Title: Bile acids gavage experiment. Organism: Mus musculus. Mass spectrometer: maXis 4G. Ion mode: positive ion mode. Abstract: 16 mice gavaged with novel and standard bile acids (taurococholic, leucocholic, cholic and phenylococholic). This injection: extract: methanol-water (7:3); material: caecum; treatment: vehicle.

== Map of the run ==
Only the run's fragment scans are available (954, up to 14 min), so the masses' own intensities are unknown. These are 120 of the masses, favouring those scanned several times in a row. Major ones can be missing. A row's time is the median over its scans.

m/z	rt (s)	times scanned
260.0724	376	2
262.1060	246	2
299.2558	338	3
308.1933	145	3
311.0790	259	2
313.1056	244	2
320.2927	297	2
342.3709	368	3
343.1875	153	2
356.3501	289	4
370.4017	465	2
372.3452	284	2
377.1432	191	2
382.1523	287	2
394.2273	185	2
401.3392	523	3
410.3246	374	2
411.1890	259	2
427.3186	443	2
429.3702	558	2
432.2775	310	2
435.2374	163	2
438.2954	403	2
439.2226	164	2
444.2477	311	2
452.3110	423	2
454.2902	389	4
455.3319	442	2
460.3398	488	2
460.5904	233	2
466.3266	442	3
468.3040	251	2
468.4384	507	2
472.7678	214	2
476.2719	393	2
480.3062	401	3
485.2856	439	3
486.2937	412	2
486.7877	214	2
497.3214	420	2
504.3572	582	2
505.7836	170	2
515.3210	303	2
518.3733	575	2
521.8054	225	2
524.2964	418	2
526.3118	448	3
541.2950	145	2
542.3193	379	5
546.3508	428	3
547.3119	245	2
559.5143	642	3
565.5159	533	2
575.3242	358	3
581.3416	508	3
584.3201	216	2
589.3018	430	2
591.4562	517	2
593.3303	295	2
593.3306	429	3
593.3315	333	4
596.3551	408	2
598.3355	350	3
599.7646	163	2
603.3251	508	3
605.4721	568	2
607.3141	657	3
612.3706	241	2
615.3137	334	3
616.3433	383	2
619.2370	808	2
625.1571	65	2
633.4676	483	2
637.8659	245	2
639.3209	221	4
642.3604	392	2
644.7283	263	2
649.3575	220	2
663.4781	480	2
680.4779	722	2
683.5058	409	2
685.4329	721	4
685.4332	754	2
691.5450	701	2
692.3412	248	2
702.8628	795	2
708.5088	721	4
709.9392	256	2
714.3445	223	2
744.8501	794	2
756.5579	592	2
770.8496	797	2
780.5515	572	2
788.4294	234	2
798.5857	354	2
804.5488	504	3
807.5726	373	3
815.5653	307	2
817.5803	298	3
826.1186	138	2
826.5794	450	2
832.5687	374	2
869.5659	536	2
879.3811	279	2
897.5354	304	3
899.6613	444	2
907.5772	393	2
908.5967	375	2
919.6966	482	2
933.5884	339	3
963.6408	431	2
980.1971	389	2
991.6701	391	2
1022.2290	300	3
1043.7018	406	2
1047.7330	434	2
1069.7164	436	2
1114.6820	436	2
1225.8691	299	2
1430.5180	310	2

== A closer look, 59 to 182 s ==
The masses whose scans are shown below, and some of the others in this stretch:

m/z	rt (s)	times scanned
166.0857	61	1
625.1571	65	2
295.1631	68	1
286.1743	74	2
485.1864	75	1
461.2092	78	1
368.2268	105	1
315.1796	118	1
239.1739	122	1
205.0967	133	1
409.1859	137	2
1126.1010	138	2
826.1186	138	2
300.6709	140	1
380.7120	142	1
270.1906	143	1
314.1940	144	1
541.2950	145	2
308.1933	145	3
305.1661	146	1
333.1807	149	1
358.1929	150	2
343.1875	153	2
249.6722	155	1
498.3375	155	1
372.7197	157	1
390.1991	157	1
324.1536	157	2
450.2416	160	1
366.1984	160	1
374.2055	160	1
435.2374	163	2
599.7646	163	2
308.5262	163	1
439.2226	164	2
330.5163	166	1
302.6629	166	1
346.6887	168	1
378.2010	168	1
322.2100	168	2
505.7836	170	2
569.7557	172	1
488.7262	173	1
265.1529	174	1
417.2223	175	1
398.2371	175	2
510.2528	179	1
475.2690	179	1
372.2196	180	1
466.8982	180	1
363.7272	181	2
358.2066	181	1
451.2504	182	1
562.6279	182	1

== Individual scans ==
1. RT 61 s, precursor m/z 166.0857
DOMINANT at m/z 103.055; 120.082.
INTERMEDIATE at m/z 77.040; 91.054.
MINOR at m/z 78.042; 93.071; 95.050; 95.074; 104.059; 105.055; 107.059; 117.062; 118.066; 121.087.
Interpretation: C9H11NO2, [M+H]+: Phenylalanine or an isomer (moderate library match). NC(Cc1ccccc1)C(=O)O. Belongs to Organic acids and derivatives / Carboxylic acids and derivatives.

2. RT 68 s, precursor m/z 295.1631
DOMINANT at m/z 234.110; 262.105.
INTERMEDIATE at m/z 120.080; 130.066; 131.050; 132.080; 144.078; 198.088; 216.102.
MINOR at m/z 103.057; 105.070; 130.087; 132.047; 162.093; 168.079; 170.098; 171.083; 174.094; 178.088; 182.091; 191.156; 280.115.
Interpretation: Best ion formula, uncertain: C15H23N2O4+. This spectrum alone may not be enough to confirm it. Confidence 0.54.

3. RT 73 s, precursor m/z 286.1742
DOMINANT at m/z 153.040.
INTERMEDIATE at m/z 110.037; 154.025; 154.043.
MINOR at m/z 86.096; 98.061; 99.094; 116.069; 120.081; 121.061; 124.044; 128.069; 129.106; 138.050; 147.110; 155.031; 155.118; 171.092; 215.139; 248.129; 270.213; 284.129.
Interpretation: Best ion formula, uncertain: C13H24N3O4+. This spectrum alone may not be enough to confirm it. Some main peaks are unassigned, so the spectrum may be mixed.

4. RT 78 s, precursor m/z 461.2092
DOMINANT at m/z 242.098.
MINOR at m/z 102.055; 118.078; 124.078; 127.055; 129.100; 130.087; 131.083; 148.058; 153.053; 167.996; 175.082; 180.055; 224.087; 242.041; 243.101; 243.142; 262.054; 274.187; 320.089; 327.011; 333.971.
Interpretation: Ion formula C18H34N2NaO10+; adduct and structure open. Confidence 0.97.

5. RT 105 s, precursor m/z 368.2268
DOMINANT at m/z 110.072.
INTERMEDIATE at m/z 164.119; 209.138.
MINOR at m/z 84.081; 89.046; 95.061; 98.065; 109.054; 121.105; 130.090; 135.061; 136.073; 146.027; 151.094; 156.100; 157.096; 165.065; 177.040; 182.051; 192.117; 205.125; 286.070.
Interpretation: Low-mass fragments fit 95.061 C5H7N2+, 84.081 C5H10N+. No formula scored well. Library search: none.

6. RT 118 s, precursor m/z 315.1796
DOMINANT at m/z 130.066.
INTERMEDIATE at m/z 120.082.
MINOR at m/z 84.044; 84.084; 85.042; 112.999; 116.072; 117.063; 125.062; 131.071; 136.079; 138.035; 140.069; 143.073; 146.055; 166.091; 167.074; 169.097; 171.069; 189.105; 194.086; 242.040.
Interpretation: Best ion formula, uncertain: C17H23N4O2+. A better scan would help confirm this. Confidence 0.72.

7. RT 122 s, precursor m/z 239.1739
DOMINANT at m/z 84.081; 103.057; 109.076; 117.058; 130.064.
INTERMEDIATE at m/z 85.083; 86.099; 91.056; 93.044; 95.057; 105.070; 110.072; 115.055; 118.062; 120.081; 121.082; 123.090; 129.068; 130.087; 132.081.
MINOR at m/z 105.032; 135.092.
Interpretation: Low-mass fragments fit 120.081 C8H10N+, 109.076 C6H9N2+, 84.081 C5H10N+. Possible markers: 120.081 (phenylalanine immonium), 84.081 (lysine or pipecolate immonium). No formula scored well. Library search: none.

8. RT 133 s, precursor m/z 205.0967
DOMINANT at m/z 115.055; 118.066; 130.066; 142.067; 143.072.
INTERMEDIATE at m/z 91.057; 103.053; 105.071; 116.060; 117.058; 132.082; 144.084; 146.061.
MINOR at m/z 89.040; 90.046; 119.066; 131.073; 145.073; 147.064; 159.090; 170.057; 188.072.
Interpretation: [M+H]+ of Tryptophan (C11H12N2O2); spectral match. NC(Cc1c[nH]c2ccccc12)C(=O)O

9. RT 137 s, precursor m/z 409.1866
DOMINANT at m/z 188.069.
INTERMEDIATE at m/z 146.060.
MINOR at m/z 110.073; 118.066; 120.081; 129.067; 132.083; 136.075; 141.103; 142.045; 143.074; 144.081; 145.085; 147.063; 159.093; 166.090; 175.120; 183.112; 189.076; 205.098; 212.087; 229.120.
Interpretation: Ion formula C22H25N4O4+; adduct and structure open. Confidence 0.99. Likely class: Indoles and derivatives.

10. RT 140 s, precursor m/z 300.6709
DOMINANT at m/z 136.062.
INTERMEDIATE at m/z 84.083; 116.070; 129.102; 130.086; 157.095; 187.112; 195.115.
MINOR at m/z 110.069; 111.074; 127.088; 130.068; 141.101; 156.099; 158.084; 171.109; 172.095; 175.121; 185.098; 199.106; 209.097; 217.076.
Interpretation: No formula scored well. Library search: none.

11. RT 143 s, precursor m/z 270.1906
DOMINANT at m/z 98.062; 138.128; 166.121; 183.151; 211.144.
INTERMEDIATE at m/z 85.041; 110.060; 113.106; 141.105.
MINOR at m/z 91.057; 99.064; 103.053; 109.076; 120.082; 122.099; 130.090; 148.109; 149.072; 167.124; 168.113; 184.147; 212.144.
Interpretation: Assigned ions: 211.144 C11H19N2O2+, 183.151 C10H19N2O+, 138.128 C9H16N+, 113.106 C6H13N2+. [M+H]+ of C12H23N5O2; a weak lead is cyclo(L-Leu-Arg), CC(C)CC1NC(=O)C(CCCNC(=N)N)NC1=O or something close to it. Confidence 0.55. Likely class: Carboxylic acids and derivatives.

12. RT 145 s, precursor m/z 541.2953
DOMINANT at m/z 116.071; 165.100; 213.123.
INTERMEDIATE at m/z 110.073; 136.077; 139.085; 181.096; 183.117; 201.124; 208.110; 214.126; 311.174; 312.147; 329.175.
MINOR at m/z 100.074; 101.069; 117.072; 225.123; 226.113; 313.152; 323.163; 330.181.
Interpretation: Low-mass fragments fit 116.071 C5H10NO2+. No formula scored well. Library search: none.

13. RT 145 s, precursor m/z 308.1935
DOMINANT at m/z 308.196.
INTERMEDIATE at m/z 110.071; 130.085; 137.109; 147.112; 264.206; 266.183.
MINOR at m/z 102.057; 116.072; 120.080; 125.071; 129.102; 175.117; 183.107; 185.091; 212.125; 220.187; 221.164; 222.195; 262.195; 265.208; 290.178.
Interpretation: Mass differences fit CO2 to 264.206, C3H2O3 to 222.195. Best ion formula, uncertain: C16H26N3O3+. A better scan would help confirm this.

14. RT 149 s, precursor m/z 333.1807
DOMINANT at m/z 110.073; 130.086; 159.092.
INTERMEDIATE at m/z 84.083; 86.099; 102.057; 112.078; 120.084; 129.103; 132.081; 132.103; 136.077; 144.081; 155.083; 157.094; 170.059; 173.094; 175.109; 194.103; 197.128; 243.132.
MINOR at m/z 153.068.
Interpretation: Low-mass fragments fit 159.092 C10H11N2+, 144.081 C10H10N+, 136.077 C8H10NO+, 132.103 C6H14NO2+, 132.081 C9H10N+. Possible markers: 159.092 (tryptophan immonium), 136.077 (tyrosine immonium). Formula candidates: C18H25N2O4+, score 0.19. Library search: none.

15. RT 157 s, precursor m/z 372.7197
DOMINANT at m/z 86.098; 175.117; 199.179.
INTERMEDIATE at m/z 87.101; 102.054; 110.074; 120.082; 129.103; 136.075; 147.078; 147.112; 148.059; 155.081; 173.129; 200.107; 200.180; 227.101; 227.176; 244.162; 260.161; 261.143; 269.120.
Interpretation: Low-mass fragments fit 147.112 C6H15N2O2+, 129.103 C6H13N2O+, 120.082 C8H10N+, 102.054 C4H8NO2+, 86.098 C5H12N+. Possible markers: 120.082 (phenylalanine immonium), 86.098 (leucine or isoleucine immonium). No formula scored well. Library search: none.

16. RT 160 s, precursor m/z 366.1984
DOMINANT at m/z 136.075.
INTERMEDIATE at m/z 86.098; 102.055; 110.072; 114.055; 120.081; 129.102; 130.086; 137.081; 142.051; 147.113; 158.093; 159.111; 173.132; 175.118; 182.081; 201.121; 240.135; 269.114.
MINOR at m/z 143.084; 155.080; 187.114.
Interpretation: Low-mass fragments fit 120.081 C8H10N+, 114.055 C5H8NO2+, 102.055 C4H8NO2+, 86.098 C5H12N+. Possible markers: 120.081 (phenylalanine immonium), 86.098 (leucine or isoleucine immonium). No formula scored well. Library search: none.

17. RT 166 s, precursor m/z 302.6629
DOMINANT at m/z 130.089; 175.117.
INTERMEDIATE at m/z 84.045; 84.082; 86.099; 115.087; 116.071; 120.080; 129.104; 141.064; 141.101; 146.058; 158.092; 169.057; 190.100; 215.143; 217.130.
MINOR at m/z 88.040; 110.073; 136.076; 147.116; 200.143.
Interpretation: Low-mass fragments fit 88.040 C3H6NO2+, 84.082 C5H10N+, 84.045 C4H6NO+. Possible markers: 84.082 (lysine or pipecolate immonium), 84.045 (glutamate or glutamine fragment). No formula scored well. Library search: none.

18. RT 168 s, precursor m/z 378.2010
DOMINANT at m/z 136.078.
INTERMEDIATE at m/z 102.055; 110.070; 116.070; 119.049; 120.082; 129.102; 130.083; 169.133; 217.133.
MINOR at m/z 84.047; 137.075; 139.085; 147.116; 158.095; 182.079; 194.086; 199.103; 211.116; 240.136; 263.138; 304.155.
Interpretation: Low-mass fragments fit 120.082 C8H10N+, 116.070 C5H10NO2+, 102.055 C4H8NO2+. Possible markers: 120.082 (phenylalanine immonium). No formula scored well. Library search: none.

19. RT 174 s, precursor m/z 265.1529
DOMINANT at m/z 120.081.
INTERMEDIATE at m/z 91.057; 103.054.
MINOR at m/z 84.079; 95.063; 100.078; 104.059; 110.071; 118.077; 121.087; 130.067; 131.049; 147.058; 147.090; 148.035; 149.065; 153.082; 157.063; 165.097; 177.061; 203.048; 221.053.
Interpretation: Likely formula C14H20N2O3 ([M+H]+, ion C14H21N2O3+). Confidence 0.95. Likely class: Carboxylic acids and derivatives.

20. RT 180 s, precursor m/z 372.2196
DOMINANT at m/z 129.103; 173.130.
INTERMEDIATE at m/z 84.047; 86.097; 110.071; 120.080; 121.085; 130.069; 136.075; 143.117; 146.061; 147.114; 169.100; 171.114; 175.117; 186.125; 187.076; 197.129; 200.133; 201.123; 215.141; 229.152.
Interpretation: Low-mass fragments fit 129.103 C6H13N2O+, 86.097 C5H12N+. Possible markers: 86.097 (leucine or isoleucine immonium). No formula scored well. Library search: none.

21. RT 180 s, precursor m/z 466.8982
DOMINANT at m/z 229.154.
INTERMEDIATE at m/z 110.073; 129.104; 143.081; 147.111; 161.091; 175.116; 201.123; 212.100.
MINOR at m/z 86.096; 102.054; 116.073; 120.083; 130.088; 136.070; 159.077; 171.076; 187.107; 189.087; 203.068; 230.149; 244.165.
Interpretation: Low-mass fragments fit 161.091 C6H13N2O3+, 130.088 C6H12NO2+, 129.104 C6H13N2O+, 102.054 C4H8NO2+, 86.096 C5H12N+. No formula scored well. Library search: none.

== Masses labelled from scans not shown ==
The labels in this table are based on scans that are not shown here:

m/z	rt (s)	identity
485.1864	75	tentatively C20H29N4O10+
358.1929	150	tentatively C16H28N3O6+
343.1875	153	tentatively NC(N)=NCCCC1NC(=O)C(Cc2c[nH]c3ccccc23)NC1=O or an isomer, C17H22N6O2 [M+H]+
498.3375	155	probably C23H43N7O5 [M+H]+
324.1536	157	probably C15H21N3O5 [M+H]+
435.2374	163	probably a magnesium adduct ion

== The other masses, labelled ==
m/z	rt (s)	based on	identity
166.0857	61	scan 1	tentatively Phenylalanine or an isomer, C9H11NO2 [M+H]+
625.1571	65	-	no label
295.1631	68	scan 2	tentatively C15H23N2O4+
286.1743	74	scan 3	tentatively C13H24N3O4+ (the spectrum may be mixed)
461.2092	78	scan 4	C18H34N2NaO10+
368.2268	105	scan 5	no label
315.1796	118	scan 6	tentatively C17H23N4O2+
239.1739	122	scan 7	no label
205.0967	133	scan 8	putatively Tryptophan, C11H12N2O2 [M+H]+
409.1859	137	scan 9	C22H25N4O4+
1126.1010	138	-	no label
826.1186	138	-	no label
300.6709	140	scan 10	no label
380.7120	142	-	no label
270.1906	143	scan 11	tentatively cyclo(L-Leu-Arg) or an isomer, C12H23N5O2 [M+H]+
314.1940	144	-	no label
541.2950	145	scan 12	no label
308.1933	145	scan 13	tentatively C16H26N3O3+
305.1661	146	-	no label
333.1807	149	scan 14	no label
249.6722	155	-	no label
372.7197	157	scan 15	no label
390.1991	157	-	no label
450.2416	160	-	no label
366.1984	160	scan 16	no label
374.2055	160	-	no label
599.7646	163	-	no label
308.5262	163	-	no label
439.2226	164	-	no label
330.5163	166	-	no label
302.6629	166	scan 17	no label
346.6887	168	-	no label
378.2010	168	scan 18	no label
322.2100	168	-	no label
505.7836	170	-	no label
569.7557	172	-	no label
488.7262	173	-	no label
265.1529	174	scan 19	probably C14H20N2O3 [M+H]+
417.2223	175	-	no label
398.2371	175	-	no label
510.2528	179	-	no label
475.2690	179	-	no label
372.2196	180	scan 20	no label
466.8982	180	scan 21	no label
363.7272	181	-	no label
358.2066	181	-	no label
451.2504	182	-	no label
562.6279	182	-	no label